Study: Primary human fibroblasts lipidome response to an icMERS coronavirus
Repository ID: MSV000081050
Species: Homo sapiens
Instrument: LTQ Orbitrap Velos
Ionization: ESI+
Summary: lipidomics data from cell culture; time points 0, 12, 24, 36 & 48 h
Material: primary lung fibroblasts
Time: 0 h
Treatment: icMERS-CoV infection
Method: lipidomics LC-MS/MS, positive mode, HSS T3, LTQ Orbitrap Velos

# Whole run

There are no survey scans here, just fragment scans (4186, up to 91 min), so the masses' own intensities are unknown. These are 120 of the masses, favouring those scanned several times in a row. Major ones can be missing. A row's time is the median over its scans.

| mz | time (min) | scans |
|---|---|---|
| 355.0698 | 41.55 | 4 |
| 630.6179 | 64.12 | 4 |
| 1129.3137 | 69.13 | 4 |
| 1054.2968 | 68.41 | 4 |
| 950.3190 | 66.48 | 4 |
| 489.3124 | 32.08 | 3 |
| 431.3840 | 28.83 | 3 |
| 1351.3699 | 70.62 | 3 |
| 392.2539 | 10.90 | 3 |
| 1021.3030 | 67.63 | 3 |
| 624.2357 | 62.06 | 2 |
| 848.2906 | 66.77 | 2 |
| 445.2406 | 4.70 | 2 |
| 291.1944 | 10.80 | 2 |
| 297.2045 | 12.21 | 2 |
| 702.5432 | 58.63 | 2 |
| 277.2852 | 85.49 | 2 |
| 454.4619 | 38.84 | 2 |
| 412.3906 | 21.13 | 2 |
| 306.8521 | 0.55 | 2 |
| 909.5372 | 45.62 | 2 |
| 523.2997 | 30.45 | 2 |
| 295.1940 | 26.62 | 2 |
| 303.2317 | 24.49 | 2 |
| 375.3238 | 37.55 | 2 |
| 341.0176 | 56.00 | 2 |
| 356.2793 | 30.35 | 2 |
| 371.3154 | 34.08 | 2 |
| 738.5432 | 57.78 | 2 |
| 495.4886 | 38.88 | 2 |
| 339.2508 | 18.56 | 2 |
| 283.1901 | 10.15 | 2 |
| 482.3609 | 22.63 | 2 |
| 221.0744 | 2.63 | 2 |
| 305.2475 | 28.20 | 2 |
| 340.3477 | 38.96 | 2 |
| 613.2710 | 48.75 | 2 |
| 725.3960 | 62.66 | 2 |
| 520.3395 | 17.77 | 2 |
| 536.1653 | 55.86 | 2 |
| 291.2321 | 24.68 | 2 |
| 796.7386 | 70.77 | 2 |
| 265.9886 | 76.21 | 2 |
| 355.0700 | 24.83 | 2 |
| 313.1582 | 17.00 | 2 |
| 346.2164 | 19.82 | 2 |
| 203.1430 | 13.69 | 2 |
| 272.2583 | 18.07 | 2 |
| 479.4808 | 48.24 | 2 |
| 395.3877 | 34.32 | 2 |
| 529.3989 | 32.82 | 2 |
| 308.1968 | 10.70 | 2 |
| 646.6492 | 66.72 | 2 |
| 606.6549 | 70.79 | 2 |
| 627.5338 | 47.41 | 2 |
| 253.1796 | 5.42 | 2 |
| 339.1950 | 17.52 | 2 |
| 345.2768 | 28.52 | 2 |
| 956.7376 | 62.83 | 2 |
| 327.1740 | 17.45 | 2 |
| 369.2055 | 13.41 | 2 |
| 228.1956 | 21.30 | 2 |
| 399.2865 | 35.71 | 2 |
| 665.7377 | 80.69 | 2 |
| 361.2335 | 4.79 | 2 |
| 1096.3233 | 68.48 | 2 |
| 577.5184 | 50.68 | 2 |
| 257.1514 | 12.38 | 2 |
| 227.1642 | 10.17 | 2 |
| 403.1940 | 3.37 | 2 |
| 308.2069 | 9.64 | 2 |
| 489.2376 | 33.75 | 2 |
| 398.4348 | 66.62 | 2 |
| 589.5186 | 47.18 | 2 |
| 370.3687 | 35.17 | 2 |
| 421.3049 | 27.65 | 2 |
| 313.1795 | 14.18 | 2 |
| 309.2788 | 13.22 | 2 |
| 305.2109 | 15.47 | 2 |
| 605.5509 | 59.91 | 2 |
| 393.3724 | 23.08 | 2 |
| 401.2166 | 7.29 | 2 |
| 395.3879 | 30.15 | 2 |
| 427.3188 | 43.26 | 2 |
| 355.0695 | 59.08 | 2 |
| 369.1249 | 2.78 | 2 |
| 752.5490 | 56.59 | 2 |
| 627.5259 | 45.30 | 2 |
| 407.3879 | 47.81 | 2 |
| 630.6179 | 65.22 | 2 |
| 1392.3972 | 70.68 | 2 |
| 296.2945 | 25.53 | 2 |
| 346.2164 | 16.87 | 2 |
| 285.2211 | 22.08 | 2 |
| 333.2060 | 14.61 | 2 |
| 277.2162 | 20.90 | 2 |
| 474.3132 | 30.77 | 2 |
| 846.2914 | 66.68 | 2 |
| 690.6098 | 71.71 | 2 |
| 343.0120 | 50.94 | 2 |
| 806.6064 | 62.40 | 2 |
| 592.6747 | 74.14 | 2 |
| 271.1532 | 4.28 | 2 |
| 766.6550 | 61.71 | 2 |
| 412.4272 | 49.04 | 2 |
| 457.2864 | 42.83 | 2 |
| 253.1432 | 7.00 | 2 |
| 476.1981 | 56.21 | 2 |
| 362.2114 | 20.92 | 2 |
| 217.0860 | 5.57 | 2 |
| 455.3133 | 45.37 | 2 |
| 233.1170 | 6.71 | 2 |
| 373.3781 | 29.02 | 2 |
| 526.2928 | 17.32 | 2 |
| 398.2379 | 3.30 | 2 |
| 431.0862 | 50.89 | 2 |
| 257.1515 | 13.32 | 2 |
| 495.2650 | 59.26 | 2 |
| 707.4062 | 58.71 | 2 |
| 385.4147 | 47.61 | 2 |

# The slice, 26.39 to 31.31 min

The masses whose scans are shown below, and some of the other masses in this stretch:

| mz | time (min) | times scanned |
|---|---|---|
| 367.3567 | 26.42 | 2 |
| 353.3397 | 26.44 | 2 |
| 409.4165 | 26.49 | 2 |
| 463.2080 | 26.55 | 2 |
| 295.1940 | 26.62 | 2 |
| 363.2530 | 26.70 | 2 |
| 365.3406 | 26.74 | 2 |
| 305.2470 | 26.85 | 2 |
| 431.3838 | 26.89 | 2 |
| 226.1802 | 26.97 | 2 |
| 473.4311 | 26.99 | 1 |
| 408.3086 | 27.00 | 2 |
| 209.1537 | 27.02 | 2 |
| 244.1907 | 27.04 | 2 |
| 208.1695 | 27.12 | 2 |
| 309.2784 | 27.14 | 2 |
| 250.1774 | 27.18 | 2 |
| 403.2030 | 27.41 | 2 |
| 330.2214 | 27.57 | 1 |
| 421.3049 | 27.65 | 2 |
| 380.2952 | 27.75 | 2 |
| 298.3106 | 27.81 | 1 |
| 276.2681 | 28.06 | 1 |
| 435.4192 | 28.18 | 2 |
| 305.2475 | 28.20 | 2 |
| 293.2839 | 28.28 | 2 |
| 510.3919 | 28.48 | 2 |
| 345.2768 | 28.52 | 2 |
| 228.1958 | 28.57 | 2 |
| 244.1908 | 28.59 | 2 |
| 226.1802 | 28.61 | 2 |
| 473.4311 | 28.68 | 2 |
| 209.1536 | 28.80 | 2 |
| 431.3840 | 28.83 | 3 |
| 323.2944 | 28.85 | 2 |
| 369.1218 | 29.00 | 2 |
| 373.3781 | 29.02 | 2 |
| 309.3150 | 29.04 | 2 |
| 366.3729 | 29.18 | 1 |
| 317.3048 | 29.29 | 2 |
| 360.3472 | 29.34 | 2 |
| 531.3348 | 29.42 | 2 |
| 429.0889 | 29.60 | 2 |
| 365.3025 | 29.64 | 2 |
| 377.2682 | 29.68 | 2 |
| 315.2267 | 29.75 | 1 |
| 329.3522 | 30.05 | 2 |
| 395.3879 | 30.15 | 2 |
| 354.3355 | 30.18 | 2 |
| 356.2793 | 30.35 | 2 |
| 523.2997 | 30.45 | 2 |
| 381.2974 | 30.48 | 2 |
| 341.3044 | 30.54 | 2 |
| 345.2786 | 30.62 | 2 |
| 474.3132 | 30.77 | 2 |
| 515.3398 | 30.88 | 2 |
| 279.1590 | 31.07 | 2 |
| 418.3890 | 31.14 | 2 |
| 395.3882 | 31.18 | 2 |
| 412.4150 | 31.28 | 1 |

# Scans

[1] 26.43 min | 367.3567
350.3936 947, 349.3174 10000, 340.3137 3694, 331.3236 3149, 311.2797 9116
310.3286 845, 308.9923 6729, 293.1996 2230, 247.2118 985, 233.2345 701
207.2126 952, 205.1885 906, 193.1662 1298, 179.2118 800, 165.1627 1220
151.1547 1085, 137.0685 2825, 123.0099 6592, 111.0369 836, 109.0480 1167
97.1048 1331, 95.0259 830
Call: Best ion formula, uncertain: C24H47O2+. Much of the strong signal is not assigned to this ion.

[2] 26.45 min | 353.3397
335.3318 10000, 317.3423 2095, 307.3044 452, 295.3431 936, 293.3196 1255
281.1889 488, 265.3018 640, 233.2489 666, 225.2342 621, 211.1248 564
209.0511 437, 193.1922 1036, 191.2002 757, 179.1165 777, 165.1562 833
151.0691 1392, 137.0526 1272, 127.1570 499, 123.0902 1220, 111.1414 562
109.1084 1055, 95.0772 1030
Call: C23H45O2+; most likely C23H44O2 as [M+H]+. No structure assigned. A better scan would help confirm this. Confidence 0.86.
Peak assignments: m/z 293.3196 C21H41+; m/z 335.3318 C23H43O+

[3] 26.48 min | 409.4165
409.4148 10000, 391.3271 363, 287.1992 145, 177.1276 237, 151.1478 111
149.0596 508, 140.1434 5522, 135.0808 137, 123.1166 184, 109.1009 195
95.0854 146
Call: Low-mass fragments fit 140.1434 C9H18N+. Candidate ion formulas, none certain: C26H53N2O+, score 0.20. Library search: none.

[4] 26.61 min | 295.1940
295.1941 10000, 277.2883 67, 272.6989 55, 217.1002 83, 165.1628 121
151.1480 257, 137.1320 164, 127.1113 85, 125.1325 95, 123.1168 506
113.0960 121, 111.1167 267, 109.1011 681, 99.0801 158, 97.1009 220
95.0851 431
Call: Candidate ion formulas, none certain: C14H31O4S+, score 0.68. If right, neutral C14H30O4S, [M+H]+. Under C14H31O4S+: assigned product ions: 165.1628 C12H21+, 151.1480 C11H19+, 137.1320 C10H17+, 127.1113 C8H15O+, 125.1325 C9H17+, 123.1168 C9H15+, 113.0960 C7H13O+, 111.1167 C8H15+, 109.1011 C8H13+, 99.0801 C6H11O+, 97.1009 C7H13+, 95.0851 C7H11+. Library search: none.

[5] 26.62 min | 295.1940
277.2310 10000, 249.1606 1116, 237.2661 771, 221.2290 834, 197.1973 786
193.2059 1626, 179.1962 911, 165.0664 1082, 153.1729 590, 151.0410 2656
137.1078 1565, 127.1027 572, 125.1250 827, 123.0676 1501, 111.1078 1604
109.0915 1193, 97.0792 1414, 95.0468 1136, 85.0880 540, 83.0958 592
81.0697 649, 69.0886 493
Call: Low-mass fragments fit 137.1078 C8H13N2+, 81.0697 C6H9+. Formula: undetermined. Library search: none.

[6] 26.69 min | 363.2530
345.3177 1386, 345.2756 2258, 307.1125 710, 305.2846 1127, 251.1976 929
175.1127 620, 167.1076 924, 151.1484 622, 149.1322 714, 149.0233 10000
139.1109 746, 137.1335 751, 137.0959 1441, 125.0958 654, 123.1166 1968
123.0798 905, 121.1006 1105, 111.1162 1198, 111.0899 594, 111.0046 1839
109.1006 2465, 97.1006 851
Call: C22H35O4+; most likely C22H34O4 as [M+H]+. No structure assigned. Confidence 0.75.
Peak assignments: m/z 97.1006 C7H13+; m/z 109.1006 C8H13+; m/z 111.1162 C8H15+; m/z 121.1006 C9H13+; m/z 123.0798 C8H11O+; m/z 123.1166 C9H15+; m/z 125.0958 C8H13O+; m/z 137.0959 C9H13O+; m/z 139.1109 C9H15O+; m/z 149.0233 C8H5O3+; m/z 149.1322 C11H17+; m/z 151.1484 C11H19+

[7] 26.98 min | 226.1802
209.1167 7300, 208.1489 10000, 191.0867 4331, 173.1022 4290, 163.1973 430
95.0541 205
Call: The ion is C13H24NO2+. A better scan would help confirm this. Much of the strong signal is not assigned to this ion.

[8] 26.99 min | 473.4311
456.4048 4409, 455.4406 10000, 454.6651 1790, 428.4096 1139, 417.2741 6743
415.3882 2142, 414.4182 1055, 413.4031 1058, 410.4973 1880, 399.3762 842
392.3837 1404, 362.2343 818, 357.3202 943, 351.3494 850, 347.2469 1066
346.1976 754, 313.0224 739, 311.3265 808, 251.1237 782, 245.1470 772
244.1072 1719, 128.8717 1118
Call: Precursor loses NH3 to 456.4048, CH3NO to 428.4096. Formula: undetermined. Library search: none.

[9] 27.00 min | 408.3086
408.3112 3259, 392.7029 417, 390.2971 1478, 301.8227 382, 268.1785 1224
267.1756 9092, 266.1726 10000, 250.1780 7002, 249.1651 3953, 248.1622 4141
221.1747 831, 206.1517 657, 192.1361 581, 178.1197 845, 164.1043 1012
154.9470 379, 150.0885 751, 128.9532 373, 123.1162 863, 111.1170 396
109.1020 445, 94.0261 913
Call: Precursor loses H2O to 390.2971. Low-mass fragments fit 123.1162 C9H15+. Formula: undetermined. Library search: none.

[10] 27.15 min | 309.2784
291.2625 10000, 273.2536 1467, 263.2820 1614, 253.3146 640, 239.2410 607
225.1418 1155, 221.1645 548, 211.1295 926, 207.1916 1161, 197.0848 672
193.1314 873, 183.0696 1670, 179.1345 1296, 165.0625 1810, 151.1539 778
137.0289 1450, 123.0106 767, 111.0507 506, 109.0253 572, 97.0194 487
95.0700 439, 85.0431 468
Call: Best ion formula, uncertain: C20H37O2+. Much of the strong signal is not assigned to this ion.

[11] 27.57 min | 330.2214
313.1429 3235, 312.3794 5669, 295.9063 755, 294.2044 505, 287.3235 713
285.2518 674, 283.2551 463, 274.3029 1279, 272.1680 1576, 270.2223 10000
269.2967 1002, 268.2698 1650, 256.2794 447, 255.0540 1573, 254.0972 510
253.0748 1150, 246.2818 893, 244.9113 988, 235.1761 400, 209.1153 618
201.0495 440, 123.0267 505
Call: Best ion formula, uncertain: C24H28N+.

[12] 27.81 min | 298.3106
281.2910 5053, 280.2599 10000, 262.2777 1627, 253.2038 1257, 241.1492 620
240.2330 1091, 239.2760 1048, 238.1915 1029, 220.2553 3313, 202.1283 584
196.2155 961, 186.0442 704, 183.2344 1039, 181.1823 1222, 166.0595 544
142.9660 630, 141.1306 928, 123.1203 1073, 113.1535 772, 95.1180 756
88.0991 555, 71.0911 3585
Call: Best ion formula, uncertain: C19H40NO+.

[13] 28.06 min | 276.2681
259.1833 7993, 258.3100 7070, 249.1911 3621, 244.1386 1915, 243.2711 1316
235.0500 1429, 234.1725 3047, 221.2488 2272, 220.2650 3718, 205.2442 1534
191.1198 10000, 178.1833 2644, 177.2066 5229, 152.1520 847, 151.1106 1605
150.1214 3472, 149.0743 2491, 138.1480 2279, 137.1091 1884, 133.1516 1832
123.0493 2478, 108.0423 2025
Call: Best ion formula, uncertain: C19H34N+. Much of the strong signal is not assigned to this ion.

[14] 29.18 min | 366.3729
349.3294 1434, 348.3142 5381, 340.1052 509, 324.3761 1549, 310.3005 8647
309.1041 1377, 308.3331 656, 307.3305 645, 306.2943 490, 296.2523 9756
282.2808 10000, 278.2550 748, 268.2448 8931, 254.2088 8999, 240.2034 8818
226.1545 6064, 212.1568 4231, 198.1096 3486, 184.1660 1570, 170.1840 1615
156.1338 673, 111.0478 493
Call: Best ion formula, uncertain: C24H48NO+. This ion alone may not settle the call. Much of the strong signal is not assigned to this ion.

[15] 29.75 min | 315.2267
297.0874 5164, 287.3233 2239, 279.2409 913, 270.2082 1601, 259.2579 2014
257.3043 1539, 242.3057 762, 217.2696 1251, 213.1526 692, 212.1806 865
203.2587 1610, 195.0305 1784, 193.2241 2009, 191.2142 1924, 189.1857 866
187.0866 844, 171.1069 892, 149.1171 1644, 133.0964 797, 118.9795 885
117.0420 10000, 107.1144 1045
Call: Low-mass fragments fit 149.1171 C7H17O3+, 133.0964 C5H13N2O2+. Formula: undetermined. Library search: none.

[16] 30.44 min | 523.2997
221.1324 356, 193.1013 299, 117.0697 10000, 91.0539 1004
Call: Candidate ion formulas, none certain: C39H39O+, score 0.81; C27H43N2O8+, score 0.10. If right, neutral C39H38O, [M+H]+. Under C39H39O+: assigned ions: 117.0697 C9H9+, 91.0539 C7H7+. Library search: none.

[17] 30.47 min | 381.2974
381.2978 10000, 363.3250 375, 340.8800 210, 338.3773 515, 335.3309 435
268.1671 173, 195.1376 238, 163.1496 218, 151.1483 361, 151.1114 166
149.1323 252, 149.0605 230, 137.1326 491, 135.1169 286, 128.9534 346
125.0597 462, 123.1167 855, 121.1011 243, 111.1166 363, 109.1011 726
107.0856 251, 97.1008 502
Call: Best ion formula, uncertain: C21H42NaO4+. Confidence 0.78.
Peak assignments: m/z 97.1008 C7H13+; m/z 107.0856 C8H11+; m/z 109.1011 C8H13+; m/z 111.1166 C8H15+; m/z 121.1011 C9H13+; m/z 123.1167 C9H15+; m/z 125.0597 C7H9O2+; m/z 135.1169 C10H15+; m/z 137.1326 C10H17+; m/z 149.1323 C11H17+; m/z 151.1114 C10H15O+; m/z 151.1483 C11H19+; m/z 195.1376 C12H19O2+; m/z 381.2978 precursor

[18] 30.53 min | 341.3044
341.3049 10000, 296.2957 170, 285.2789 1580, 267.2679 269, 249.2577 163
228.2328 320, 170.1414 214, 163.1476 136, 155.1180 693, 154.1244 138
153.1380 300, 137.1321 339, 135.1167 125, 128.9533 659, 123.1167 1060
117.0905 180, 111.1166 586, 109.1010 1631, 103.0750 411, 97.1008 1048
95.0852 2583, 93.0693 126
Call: Likely the lipid MG 18:0 (C21H42O4, [M+H-H2O]+). Confidence 0.80.
Peak assignments: m/z 93.0693 C7H9+; m/z 95.0852 C7H11+; m/z 97.1008 C7H13+; m/z 103.0750 C5H11O2+; m/z 109.1010 C8H13+; m/z 111.1166 C8H15+; m/z 117.0905 C6H13O2+; m/z 123.1167 C9H15+; m/z 135.1167 C10H15+; m/z 137.1321 C10H17+; m/z 163.1476 C12H19+; m/z 249.2577 C18H33+; m/z 267.2679 C18H35O+; m/z 285.2789 C18H37O2+; m/z 341.3049 precursor

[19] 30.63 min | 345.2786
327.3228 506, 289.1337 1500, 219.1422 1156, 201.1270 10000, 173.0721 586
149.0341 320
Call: Best ion formula, uncertain: C23H37O2+. Confidence 0.80.
Peak assignments: m/z 201.1270 C14H17O+

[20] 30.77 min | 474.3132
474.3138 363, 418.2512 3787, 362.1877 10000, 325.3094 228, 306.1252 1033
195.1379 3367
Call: Precursor loses C4H8 to 418.2512. Candidate ion formulas, none certain: C28H45NO3P+, score 0.26. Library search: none.

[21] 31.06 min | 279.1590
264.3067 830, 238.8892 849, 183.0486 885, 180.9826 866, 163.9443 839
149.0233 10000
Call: C16H23O4+; most likely C16H22O4 as [M+H]+. No structure assigned. Confidence 0.89.
Peak assignments: m/z 149.0233 C8H5O3+

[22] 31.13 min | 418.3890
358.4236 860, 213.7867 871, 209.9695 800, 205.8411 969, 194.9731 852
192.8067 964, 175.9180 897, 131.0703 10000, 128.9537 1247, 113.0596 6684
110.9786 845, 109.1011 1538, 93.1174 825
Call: Low-mass fragments fit 131.0703 C6H11O3+, 113.0596 C6H9O2+, 109.1011 C8H13+. Candidate ion formulas, none certain: C24H52NO4+, score 0.39. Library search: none.

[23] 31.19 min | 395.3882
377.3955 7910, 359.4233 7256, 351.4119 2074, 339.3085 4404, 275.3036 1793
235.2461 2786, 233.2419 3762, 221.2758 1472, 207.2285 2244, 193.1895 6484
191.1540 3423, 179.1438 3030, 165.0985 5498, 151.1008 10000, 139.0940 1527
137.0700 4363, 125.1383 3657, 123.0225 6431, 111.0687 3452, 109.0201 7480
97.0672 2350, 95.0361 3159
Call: The ion is C26H51O2+. A better scan would help confirm this. Much of the strong signal is not assigned to this ion.

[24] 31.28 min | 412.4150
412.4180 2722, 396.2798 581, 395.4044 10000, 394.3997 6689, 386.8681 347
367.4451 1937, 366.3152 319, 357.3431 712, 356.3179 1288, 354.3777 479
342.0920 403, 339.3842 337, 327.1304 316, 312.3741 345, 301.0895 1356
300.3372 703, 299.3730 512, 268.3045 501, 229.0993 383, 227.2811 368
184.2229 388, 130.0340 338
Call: Best ion formula, uncertain: C26H54NO2+. Much of the strong signal is not assigned to this ion.

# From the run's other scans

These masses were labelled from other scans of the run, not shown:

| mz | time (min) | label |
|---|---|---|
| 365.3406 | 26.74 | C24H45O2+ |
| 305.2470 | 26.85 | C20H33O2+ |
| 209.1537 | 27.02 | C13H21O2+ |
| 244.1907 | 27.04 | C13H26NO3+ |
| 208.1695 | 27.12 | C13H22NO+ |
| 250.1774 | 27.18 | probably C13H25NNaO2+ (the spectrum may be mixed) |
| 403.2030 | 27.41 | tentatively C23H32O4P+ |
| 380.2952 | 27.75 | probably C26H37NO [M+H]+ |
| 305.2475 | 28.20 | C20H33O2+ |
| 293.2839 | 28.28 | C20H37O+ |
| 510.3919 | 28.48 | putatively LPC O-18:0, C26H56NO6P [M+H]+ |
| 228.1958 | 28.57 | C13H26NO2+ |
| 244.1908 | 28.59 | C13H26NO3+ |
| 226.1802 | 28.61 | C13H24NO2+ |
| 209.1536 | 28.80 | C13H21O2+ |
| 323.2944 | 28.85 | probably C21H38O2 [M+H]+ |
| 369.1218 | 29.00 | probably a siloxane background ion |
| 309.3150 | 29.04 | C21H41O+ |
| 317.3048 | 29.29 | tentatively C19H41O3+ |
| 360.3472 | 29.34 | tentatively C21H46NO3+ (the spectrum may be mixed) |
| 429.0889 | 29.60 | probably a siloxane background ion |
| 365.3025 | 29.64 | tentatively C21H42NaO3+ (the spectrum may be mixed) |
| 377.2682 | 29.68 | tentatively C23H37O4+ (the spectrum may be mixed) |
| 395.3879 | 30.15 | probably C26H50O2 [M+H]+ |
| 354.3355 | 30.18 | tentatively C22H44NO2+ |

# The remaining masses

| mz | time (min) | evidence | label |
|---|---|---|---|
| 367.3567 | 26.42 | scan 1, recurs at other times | tentatively C24H47O2+ (the spectrum may be mixed) (perhaps background, or a peak's tail) |
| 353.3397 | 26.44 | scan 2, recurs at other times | probably C23H44O2 [M+H]+ (perhaps background, or a peak's tail) |
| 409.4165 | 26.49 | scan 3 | unassigned |
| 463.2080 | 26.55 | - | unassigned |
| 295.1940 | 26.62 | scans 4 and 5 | unassigned |
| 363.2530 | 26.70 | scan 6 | probably C22H34O4 [M+H]+ |
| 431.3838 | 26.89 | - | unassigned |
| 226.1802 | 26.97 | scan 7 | probably C13H24NO2+ (the spectrum may be mixed) |
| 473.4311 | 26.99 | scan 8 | unassigned |
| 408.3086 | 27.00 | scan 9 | unassigned |
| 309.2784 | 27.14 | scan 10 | tentatively C20H37O2+ (the spectrum may be mixed) |
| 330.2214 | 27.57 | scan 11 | tentatively C24H28N+ |
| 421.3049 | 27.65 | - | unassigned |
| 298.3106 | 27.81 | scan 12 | tentatively C19H40NO+ |
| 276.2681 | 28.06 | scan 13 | tentatively C19H34N+ (the spectrum may be mixed) |
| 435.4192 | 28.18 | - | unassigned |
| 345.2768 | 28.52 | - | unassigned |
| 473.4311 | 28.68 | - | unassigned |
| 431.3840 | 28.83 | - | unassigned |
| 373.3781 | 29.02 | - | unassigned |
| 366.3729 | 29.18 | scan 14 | tentatively C24H48NO+ (the spectrum may be mixed) |
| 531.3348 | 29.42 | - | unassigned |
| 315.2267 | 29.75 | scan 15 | unassigned |
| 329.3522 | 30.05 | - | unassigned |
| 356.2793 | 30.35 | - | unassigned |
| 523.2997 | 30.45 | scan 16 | unassigned |
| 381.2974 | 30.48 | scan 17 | tentatively C21H42NaO4+ |
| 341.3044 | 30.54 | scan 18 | likely MG 18:0, C21H42O4 [M+H-H2O]+ |
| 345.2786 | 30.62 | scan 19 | tentatively C23H37O2+ |
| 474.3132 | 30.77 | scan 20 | unassigned |
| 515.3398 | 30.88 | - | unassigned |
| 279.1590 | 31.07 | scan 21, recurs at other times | probably C16H22O4 [M+H]+ (perhaps background, or a peak's tail) |
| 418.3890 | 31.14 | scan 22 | unassigned |
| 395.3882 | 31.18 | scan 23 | probably C26H51O2+ (the spectrum may be mixed) |
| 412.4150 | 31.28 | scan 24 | tentatively C26H54NO2+ (the spectrum may be mixed) |